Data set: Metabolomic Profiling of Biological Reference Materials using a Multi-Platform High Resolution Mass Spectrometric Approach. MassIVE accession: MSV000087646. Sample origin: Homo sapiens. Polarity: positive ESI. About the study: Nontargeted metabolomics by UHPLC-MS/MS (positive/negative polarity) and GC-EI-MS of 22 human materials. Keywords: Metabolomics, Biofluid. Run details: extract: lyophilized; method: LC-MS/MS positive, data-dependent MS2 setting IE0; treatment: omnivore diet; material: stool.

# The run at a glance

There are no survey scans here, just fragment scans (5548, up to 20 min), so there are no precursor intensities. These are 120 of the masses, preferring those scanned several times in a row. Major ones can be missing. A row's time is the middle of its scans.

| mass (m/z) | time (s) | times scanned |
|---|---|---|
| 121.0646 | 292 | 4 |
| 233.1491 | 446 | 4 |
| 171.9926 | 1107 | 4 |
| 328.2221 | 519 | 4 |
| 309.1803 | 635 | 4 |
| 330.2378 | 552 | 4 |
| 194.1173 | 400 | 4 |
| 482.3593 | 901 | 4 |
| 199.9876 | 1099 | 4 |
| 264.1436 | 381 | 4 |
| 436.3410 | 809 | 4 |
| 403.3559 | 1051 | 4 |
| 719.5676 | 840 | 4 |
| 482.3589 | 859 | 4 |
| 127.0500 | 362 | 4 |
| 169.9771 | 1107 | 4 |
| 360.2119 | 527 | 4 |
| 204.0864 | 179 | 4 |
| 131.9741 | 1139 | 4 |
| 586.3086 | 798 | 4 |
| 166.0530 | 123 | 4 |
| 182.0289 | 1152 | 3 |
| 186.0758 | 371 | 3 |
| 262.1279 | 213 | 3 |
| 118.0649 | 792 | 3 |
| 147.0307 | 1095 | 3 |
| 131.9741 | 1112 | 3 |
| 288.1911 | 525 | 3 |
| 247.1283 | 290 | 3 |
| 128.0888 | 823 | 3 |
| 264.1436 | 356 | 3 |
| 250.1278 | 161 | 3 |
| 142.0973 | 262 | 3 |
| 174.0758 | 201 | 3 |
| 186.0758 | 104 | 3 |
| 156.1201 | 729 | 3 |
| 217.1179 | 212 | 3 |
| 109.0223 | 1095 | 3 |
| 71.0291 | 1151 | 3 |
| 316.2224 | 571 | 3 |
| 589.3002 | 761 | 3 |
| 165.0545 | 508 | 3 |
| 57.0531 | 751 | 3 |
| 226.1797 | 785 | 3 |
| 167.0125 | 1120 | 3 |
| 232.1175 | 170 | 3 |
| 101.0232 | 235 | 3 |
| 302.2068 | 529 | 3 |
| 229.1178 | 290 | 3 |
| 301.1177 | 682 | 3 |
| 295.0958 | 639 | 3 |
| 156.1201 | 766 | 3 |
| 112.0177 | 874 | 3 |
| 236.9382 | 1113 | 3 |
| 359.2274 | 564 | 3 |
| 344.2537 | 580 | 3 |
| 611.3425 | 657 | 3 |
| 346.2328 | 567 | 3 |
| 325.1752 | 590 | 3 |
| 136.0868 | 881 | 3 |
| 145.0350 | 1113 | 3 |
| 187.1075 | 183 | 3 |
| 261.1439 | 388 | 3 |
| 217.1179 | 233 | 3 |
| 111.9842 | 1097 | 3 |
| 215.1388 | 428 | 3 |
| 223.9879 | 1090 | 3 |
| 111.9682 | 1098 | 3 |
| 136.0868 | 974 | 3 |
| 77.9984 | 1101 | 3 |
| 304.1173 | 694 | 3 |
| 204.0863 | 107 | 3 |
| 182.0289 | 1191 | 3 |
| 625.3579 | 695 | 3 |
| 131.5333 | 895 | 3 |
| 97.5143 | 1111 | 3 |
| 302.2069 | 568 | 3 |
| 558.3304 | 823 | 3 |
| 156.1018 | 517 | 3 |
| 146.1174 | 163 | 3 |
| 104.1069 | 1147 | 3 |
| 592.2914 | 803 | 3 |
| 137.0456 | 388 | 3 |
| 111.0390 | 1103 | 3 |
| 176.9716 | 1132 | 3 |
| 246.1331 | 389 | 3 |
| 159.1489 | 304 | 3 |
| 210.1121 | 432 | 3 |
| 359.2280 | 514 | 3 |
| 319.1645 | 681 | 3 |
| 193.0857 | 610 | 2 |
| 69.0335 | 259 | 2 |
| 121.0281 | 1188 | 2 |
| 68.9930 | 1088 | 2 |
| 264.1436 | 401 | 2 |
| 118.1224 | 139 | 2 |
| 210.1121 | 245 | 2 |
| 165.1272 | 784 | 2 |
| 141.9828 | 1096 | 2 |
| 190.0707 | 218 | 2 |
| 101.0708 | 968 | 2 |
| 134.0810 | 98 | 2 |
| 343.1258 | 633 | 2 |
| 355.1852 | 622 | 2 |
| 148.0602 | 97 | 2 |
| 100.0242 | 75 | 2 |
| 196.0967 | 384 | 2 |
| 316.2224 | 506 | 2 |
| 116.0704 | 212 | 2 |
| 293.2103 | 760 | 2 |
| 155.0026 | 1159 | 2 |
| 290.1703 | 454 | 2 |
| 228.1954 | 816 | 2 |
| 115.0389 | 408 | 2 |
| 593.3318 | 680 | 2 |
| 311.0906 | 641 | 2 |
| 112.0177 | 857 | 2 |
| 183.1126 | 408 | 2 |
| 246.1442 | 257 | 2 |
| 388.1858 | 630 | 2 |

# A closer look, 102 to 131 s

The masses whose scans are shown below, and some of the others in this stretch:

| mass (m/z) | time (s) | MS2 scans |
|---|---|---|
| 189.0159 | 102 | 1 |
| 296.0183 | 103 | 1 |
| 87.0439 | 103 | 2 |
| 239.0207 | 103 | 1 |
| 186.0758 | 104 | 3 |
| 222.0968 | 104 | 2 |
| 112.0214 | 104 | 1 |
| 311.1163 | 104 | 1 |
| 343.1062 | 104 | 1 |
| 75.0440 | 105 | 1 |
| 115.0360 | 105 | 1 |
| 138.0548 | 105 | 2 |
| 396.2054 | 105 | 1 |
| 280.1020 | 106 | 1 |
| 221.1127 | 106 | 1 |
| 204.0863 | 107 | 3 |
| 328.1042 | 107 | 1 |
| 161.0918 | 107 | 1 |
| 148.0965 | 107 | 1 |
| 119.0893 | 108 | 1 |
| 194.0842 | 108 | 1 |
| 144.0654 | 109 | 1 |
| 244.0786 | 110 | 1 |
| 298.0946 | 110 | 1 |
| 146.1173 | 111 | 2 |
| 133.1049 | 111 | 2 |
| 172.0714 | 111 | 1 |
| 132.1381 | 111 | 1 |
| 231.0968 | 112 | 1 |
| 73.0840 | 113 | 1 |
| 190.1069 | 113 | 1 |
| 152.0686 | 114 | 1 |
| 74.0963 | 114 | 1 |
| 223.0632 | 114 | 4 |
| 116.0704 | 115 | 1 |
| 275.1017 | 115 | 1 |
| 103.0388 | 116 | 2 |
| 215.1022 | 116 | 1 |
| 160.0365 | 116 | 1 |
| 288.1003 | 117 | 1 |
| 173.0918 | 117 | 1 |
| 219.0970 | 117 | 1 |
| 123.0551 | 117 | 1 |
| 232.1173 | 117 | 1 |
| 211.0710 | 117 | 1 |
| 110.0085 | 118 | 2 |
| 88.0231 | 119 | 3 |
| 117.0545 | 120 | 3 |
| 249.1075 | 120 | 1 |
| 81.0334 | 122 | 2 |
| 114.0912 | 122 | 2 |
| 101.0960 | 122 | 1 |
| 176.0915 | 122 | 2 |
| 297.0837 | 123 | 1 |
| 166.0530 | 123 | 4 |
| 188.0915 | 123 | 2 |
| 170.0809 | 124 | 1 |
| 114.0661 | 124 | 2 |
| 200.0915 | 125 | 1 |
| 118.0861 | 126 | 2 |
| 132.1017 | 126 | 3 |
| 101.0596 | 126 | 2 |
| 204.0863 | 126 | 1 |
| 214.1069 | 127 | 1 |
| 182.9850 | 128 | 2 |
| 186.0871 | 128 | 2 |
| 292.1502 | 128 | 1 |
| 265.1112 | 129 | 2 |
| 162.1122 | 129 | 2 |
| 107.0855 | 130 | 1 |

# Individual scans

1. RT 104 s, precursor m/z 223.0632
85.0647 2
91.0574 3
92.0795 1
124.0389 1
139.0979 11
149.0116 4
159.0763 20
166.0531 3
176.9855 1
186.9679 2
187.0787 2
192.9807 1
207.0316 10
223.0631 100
Likely siloxane background ion. This scan alone may not settle the call.

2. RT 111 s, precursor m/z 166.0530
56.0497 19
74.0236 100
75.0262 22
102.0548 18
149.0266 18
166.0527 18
Putatively Methionine sulfoxide (C5H11NO3S, [M+H]+): C[S+]([O-])CCC(N)C(=O)O A positional isomer or stereoisomer could give the same spectrum.
Peak assignments: 166.0527 = C5H12NO3S+ (precursor); 149.0266 = C5H9O3S+; 102.0548 = C4H8NO2+ (*CCC(N)C(=O)O); 74.0236 = C2H4NO2+; 56.0497 = C3H6N+

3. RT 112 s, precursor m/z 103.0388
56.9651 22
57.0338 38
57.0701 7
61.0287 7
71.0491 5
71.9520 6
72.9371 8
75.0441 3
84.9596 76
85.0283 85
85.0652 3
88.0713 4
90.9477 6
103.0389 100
C4H7O3+; most likely C4H6O3 as [M+H]+. No structure assigned.
Candidates for C4H6O3 [M+H]+, with the chance of each: Acetoacetic acid, CC(=O)CC(=O)O 0.09; O=C1CC(O)CO1 0.06; 3,4-dihydroxybut-3-en-2-one, CC(=O)C(O)=CO 0.05; something else 0.80
Peak assignments: 103.0389 = C4H7O3+ (precursor); 85.0283 = C4H5O2+; 61.0287 = C2H5O2+; 57.0338 = C3H5O+

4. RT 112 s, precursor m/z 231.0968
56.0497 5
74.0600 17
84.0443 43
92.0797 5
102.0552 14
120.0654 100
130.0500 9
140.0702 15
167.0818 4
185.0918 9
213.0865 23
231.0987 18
Composition C9H15N2O5+; not identified further.
Candidates, with the chance of each: CC(O)C(NC(=O)C1CCC(=O)N1)C(=O)O as [M+H]+ 0.25; Glu-Thr, CC(O)C(NC(=O)C(N)CCC(=O)O)C(=O)O as [M+H-H2O]+ 0.20; gamma-glutamylthreonine, CC(O)C(NC(=O)CCC(N)C(=O)O)C(=O)O as [M+H-H2O]+ 0.04; something else 0.51
Peak assignments: 231.0987 = C9H15N2O5+ (precursor); 213.0865 = C9H13N2O4+; 185.0918 = C8H13N2O3+; 140.0702 = C7H10NO2+; 130.0500 = C5H8NO3+; 120.0654 = C4H10NO3+; 102.0552 = C4H8NO2+; 84.0443 = C4H6NO+; 74.0600 = C3H8NO+; 56.0497 = C3H6N+

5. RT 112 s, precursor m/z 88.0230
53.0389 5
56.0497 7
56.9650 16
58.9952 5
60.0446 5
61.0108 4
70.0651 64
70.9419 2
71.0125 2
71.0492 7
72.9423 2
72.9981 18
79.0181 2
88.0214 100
Fragments with one fitting formula: 56.0497 C3H6N+.

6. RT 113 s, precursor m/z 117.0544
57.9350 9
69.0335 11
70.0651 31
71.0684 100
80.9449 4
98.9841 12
Fragments with one fitting formula: 69.0335 C4H5O+.

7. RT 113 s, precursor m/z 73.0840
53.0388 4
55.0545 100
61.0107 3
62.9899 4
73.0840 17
Composition C4H10N+; not identified further. The selected precursor is its M+1 isotope peak.

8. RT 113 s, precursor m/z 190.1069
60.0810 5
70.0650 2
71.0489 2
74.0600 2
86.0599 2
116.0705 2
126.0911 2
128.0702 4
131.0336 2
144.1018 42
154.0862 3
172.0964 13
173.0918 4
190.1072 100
Composition C8H16NO4+; not identified further.
Peak assignments: 190.1072 = C8H16NO4+ (precursor); 172.0964 = C8H14NO3+; 154.0862 = C8H12NO2+; 144.1018 = C7H14NO2+; 131.0336 = C5H7O4+; 128.0702 = C6H10NO2+; 126.0911 = C7H12NO+; 116.0705 = C5H10NO2+; 86.0599 = C4H8NO+; 74.0600 = C3H8NO+; 70.0650 = C4H8N+; 60.0810 = C3H10N+

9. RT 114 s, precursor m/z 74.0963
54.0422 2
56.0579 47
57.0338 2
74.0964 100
Composition C4H12N+; not identified further.

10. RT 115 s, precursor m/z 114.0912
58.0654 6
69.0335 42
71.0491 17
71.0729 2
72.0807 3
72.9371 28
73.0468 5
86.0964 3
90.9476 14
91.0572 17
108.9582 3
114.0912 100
Composition C6H12NO+; not identified further.
Peak assignments: 114.0912 = C6H12NO+ (precursor); 86.0964 = C5H12N+; 72.0807 = C4H10N+; 71.0491 = C4H7O+; 69.0335 = C4H5O+; 58.0654 = C3H8N+

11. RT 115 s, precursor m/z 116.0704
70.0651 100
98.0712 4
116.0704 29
Composition C5H10NO2+; not identified further. May be an in-source fragment.
Peak assignments: 116.0704 = C5H10NO2+ (precursor); 70.0651 = C4H8N+

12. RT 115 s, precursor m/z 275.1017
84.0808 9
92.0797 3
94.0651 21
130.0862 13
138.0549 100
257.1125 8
Composition C14H15N2O4+; not identified further.
Peak assignments: 138.0549 = C7H8NO2+; 94.0651 = C6H8N+; 84.0808 = C5H10N+

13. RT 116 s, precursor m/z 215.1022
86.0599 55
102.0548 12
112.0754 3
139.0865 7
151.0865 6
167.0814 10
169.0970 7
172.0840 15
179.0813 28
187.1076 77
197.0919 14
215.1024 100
C9H15N2O4+; most likely C9H14N2O4 as [M+H]+. No structure assigned.
Peak assignments: 215.1024 = C9H15N2O4+ (precursor); 197.0919 = C9H13N2O3+; 187.1076 = C8H15N2O3+; 179.0813 = C9H11N2O2+; 169.0970 = C8H13N2O2+; 167.0814 = C8H11N2O2+; 151.0865 = C8H11N2O+; 139.0865 = C7H11N2O+; 102.0548 = C4H8NO2+; 86.0599 = C4H8NO+

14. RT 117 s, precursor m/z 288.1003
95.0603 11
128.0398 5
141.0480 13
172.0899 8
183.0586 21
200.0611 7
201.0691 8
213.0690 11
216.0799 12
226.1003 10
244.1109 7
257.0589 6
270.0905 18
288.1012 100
Neutral losses: H2O to 270.0905, CH5N to 257.0589, CO2 to 244.1109, C2H5NO2 to 213.0690. Candidate ion formulas, none certain: C11H18N3O4S+, score 0.80. Top candidate: [M+H]+ of C11H17N3O4S. Under C11H18N3O4S+: peaks explained: 270.0905 C11H16N3O3S+, 257.0589 C10H13N2O4S+, 244.1109 C10H18N3O2S+, 226.1003 C10H16N3OS+, 216.0799 C8H14N3O2S+, 213.0690 C9H13N2O2S+, 201.0691 C8H13N2O2S+, 183.0586 C8H11N2OS+, 172.0899 C7H14N3S+, 141.0480 C6H9N2S+, 95.0603 C5H7N2+.

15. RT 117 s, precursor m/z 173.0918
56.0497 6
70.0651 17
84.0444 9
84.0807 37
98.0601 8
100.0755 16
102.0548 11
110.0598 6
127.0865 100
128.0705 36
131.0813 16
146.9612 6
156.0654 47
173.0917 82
Composition C7H13N2O3+; not identified further.
Peak assignments: 173.0917 = C7H13N2O3+ (precursor); 156.0654 = C7H10NO3+; 131.0813 = C5H11N2O2+; 128.0705 = C6H10NO2+; 127.0865 = C6H11N2O+; 110.0598 = C6H8NO+; 102.0548 = C4H8NO2+; 100.0755 = C5H10NO+; 98.0601 = C5H8NO+; 84.0807 = C5H10N+; 84.0444 = C4H6NO+; 70.0651 = C4H8N+; 56.0497 = C3H6N+

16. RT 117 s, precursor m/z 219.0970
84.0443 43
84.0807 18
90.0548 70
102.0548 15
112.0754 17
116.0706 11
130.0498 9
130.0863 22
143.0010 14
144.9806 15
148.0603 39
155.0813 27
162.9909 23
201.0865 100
C8H15N2O5+; most likely C8H14N2O5 as [M+H]+. No structure assigned. Likely class: Carboxylic acids and derivatives.
Candidates for C8H14N2O5 [M+H]+, with the chance of each: Alanine glutamate, CC(N)C(=O)NC(CCC(=O)O)C(=O)O 0.47; r-glutamyl alanine, CC(NC(=O)C(N)CCC(=O)O)C(=O)O 0.04; something else 0.49
Peak assignments: 201.0865 = C8H13N2O4+; 155.0813 = C7H11N2O2+; 148.0603 = C5H10NO4+; 130.0863 = C6H12NO2+; 130.0498 = C5H8NO3+; 116.0706 = C5H10NO2+; 112.0754 = C6H10NO+; 102.0548 = C4H8NO2+; 90.0548 = C3H8NO2+; 84.0807 = C5H10N+; 84.0443 = C4H6NO+

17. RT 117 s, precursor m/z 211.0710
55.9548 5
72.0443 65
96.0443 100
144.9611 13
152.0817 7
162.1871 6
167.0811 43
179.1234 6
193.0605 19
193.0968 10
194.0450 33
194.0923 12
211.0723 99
Composition C9H11N2O4+; not identified further.
Peak assignments: 211.0723 = C9H11N2O4+ (precursor); 194.0450 = C9H8NO4+; 193.0605 = C9H9N2O3+; 167.0811 = C8H11N2O2+; 96.0443 = C5H6NO+; 72.0443 = C3H6NO+

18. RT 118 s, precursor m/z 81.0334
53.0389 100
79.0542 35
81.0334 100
Composition C5H5O+; not identified further.
Peak assignments: 81.0334 = C5H5O+ (precursor); 53.0389 = C4H5+

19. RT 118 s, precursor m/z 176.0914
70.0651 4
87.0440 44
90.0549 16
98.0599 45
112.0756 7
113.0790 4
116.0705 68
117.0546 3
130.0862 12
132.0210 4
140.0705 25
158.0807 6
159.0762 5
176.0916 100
[M+H]+ of C7H13NO4; best candidate, uncertain: Spermidic acid, O=C(O)CCCNCCC(=O)O.
Candidates for C7H13NO4 [M+H]+, with the chance of each: Spermidic acid, O=C(O)CCCNCCC(=O)O 0.70; something else 0.30
Peak assignments: 176.0916 = C7H14NO4+ (precursor); 158.0807 = C7H12NO3+; 140.0705 = C7H10NO2+; 130.0862 = C6H12NO2+; 117.0546 = C5H9O3+; 116.0705 = C5H10NO2+; 112.0756 = C6H10NO+; 98.0599 = C5H8NO+; 90.0549 = C3H8NO2+; 87.0440 = C4H7O2+; 70.0651 = C4H8N+

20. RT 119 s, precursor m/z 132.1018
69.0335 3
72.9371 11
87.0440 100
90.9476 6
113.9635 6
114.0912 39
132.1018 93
C6H14NO2+; most likely C6H13NO2 as [M+H]+. No structure assigned.
Candidates for C6H13NO2 [M+H]+, with the chance of each: 4-(dimethylamino)butanoic acid, CN(C)CCCC(=O)O 0.50; something else 0.50
Peak assignments: 132.1018 = C6H14NO2+ (precursor); 114.0912 = C6H12NO+; 87.0440 = C4H7O2+

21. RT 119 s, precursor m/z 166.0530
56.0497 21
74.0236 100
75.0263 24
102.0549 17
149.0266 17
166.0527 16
Level 2: Methionine sulfoxide | C5H11NO3S | [M+H]+ | [O-][S+](C)CCC(N)C(=O)O.
Peak assignments: 166.0527 = C5H12NO3S+ (precursor); 149.0266 = C5H9O3S+; 102.0549 = C4H8NO2+ (*CCC(N)C(=O)O); 74.0236 = C2H4NO2+; 56.0497 = C3H6N+

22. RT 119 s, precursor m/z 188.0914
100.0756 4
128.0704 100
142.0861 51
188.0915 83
Composition C8H14NO4+; not identified further.
Peak assignments: 188.0915 = C8H14NO4+ (precursor); 142.0861 = C7H12NO2+; 128.0704 = C6H10NO2+

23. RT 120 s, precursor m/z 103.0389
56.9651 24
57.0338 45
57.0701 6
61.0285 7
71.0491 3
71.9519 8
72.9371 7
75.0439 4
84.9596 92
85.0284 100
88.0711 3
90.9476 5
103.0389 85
C4H7O3+; most likely C4H6O3 as [M+H]+. No structure assigned.
Candidates for C4H6O3 [M+H]+, with the chance of each: Acetoacetic acid, CC(=O)CC(=O)O 0.09; O=C1CC(O)CO1 0.06; 3,4-dihydroxybut-3-en-2-one, CC(=O)C(O)=CO 0.05; something else 0.80
Peak assignments: 103.0389 = C4H7O3+ (precursor); 85.0284 = C4H5O2+; 61.0285 = C2H5O2+; 57.0338 = C3H5O+

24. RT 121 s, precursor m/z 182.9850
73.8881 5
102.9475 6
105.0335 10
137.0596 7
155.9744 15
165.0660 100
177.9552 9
Neutral losses: HCN to 155.9744.

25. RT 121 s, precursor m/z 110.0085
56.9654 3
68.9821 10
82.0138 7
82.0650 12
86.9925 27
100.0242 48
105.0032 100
Probably not a sample metabolite as such: magnesium adduct ion, MgC3H4NO2+.

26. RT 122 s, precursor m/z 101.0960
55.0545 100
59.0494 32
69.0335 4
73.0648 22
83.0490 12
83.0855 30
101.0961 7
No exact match. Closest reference: 2-Pentanone, CCCC(C)=O ([M+H]+ 87.0804), shifted by +14.0157 (+CH2). That gives C6H12O ([M+H]+). Reads as one more CH2 (methylated form or homolog). Treat the relationship as a lead only.
Peak assignments: 101.0961 = C6H13O+ (precursor); 83.0855 = C6H11+; 73.0648 = C4H9O+; 59.0494 = C3H7O+; 55.0545 = C4H7+

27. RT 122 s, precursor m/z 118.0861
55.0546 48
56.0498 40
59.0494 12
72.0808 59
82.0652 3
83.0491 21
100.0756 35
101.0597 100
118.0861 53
[M+H]+ of C5H11NO2. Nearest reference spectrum 5-aminopentanoate, NCCCCC(=O)O; the fit is partial, so an isomer is as likely. The spectrum does not separate it from 3-Amino-2,2-dimethylpropanoic acid (CC(C)(CN)C(=O)O).
Peak assignments: 118.0861 = C5H12NO2+ (precursor); 101.0597 = C5H9O2+; 100.0756 = C5H10NO+; 83.0491 = C5H7O+; 82.0652 = C5H8N+; 72.0808 = C4H10N+; 59.0494 = C3H7O+; 56.0498 = C3H6N+; 55.0546 = C4H7+

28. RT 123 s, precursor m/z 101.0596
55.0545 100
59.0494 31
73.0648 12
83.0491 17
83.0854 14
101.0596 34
Composition C5H9O2+; not identified further.
Peak assignments: 101.0596 = C5H9O2+ (precursor); 83.0491 = C5H7O+; 73.0648 = C4H9O+; 59.0494 = C3H7O+; 55.0545 = C4H7+

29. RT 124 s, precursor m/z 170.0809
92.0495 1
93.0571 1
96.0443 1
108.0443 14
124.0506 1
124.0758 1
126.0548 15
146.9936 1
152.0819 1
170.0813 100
Composition C8H12NO3+; not identified further.
Candidates for C8H11NO3 [M+H]+, with the chance of each: 1-(2-hydroxyethyl)-2-(hydroxymethyl)pyridin-4-one, O=c1ccn(CCO)c(CO)c1 0.10; something else 0.90
Peak assignments: 170.0813 = C8H12NO3+ (precursor); 126.0548 = C6H8NO2+; 124.0758 = C7H10NO+; 108.0443 = C6H6NO+; 96.0443 = C5H6NO+

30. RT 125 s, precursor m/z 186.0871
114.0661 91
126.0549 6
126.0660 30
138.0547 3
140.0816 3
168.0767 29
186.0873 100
C7H12N3O3+; most likely C7H11N3O3 as [M+H]+. No structure assigned.
Candidates for C7H11N3O3 [M+H]+, with the chance of each: CN1CC(=O)NC1=NCCC(=O)O 0.09; 3-(2-amino-6-oxo-4,5-dihydropyrimidin-3-yl)propanoic acid, NC1=NC(=O)CCN1CCC(=O)O 0.05; something else 0.86
Peak assignments: 186.0873 = C7H12N3O3+ (precursor); 168.0767 = C7H10N3O2+; 126.0660 = C5H8N3O+; 126.0549 = C6H8NO2+; 114.0661 = C4H8N3O+

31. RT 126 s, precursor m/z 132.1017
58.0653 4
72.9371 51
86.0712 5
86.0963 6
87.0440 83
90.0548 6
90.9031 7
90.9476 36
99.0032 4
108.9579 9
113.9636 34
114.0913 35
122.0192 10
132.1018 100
Composition C6H14NO2+; not identified further. This scan alone may not settle the call.

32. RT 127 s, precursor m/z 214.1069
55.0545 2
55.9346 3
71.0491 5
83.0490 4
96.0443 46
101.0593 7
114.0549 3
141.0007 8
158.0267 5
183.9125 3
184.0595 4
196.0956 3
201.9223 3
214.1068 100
C10H16NO4+; most likely C10H15NO4 as [M+H]+. No structure assigned.
Peak assignments: 214.1068 = C10H16NO4+ (precursor); 196.0956 = C10H14NO3+; 184.0595 = C8H10NO4+; 114.0549 = C5H8NO2+; 101.0593 = C5H9O2+; 96.0443 = C5H6NO+; 83.0490 = C5H7O+; 71.0491 = C4H7O+; 55.0545 = C4H7+

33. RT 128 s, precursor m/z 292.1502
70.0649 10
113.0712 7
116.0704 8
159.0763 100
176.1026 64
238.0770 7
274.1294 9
Fragments with one fitting formula: 159.0763 C6H11N2O3+, 116.0704 C5H10NO2+, 113.0712 C5H9N2O+, 70.0649 C4H8N+. Candidate ion formulas, none certain: C11H22N3O6+, score 0.48.

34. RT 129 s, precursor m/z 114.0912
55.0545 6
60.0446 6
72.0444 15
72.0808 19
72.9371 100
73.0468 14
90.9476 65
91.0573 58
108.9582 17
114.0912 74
Composition C6H12NO+; not identified further. This scan alone may not settle the call. Some main peaks are unassigned, so the spectrum may be mixed.

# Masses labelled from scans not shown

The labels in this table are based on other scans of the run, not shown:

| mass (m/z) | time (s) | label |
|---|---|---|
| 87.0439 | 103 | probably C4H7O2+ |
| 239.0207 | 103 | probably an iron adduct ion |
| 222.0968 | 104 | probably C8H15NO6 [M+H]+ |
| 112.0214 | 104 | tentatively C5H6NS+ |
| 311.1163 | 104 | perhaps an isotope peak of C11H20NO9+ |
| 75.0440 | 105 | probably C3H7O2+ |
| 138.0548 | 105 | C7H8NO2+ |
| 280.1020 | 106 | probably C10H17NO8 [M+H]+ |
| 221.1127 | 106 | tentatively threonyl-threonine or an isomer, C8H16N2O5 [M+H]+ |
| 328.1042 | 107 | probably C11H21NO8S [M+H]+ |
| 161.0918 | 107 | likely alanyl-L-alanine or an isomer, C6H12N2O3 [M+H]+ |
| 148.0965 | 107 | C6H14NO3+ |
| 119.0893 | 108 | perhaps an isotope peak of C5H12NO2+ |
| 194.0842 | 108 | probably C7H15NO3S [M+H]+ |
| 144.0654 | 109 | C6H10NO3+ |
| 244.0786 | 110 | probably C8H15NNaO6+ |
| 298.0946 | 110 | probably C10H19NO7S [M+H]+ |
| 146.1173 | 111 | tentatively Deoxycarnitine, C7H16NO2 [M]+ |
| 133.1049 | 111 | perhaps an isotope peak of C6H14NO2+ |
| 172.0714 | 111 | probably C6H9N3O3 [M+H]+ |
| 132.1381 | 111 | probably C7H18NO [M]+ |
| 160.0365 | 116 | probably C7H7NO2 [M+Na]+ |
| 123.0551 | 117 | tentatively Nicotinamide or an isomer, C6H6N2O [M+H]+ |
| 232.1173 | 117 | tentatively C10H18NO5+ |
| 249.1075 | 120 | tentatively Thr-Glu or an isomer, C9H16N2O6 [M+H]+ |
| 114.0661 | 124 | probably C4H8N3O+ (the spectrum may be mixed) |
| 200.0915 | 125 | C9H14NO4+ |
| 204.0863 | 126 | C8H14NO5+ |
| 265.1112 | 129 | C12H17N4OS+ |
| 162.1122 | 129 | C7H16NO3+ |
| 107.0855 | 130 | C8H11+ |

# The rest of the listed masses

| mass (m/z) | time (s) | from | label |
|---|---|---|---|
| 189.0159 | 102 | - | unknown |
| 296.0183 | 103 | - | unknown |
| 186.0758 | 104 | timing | probably [M+H-2H2O]+ of the molecule that gives 222.0968 (C8H15NO6) |
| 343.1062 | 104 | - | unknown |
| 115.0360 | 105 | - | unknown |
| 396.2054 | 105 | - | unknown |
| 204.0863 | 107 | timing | probably [M+H-H2O]+ of the molecule that gives 222.0968 (C8H15NO6) |
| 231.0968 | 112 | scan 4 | C9H15N2O5+ |
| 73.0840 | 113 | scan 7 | perhaps an isotope peak of C4H10N+ |
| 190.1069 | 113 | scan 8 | C8H16NO4+ |
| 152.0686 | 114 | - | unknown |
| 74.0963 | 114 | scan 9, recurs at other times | probably C4H12N+ (perhaps background, or a peak's tail) |
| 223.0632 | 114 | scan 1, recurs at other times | probably a siloxane background ion (perhaps background, or a peak's tail) |
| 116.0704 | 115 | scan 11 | C5H10NO2+ |
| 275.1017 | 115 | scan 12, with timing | probably [2M+H]+ of the molecule that gives 160.0365 (C7H7NO2) |
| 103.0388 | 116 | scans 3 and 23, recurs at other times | probably C4H6O3 [M+H]+ (perhaps background, or a peak's tail) |
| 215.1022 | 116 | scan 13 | probably C9H14N2O4 [M+H]+ |
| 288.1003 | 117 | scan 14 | unknown |
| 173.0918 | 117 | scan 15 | C7H13N2O3+ |
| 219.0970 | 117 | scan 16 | probably C8H14N2O5 [M+H]+ |
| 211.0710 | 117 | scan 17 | C9H11N2O4+ |
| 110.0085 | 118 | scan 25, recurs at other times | probably a magnesium adduct ion (perhaps background, or a peak's tail) |
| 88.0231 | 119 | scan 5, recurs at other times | unknown (perhaps background, or a peak's tail) |
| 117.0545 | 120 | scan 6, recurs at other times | unknown (perhaps background, or a peak's tail) |
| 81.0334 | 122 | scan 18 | C5H5O+ |
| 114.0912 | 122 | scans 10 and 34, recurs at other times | C6H12NO+ (perhaps background, or a peak's tail) |
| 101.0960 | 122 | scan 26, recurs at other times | probably C6H12O [M+H]+ (perhaps background, or a peak's tail) |
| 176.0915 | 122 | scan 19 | tentatively Spermidic acid, C7H13NO4 [M+H]+ |
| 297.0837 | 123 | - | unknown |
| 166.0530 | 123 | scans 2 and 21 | putatively Methionine sulfoxide, C5H11NO3S [M+H]+ |
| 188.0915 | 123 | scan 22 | C8H14NO4+ |
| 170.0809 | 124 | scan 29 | C8H12NO3+ |
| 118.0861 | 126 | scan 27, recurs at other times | tentatively 5-aminopentanoate or an isomer, C5H11NO2 [M+H]+ (perhaps background, or a peak's tail) |
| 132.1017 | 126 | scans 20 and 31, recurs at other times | probably C6H13NO2 [M+H]+ (perhaps background, or a peak's tail) |
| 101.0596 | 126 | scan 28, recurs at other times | C5H9O2+ (perhaps background, or a peak's tail) |
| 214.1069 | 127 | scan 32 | probably C10H15NO4 [M+H]+ |
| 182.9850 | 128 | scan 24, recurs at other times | unknown (perhaps background, or a peak's tail) |
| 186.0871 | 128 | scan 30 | probably C7H11N3O3 [M+H]+ |
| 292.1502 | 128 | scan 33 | unknown |

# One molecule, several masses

- At 104 s, 3 masses probably come from one molecule, C8H15NO6: 222.0968 [M+H]+, 204.0863 [M+H-H2O]+ and 186.0758 [M+H-2H2O]+.
- At 116 s, 2 masses probably come from one molecule, C7H7NO2: 160.0365 [M+Na]+ and 275.1017 [2M+H]+.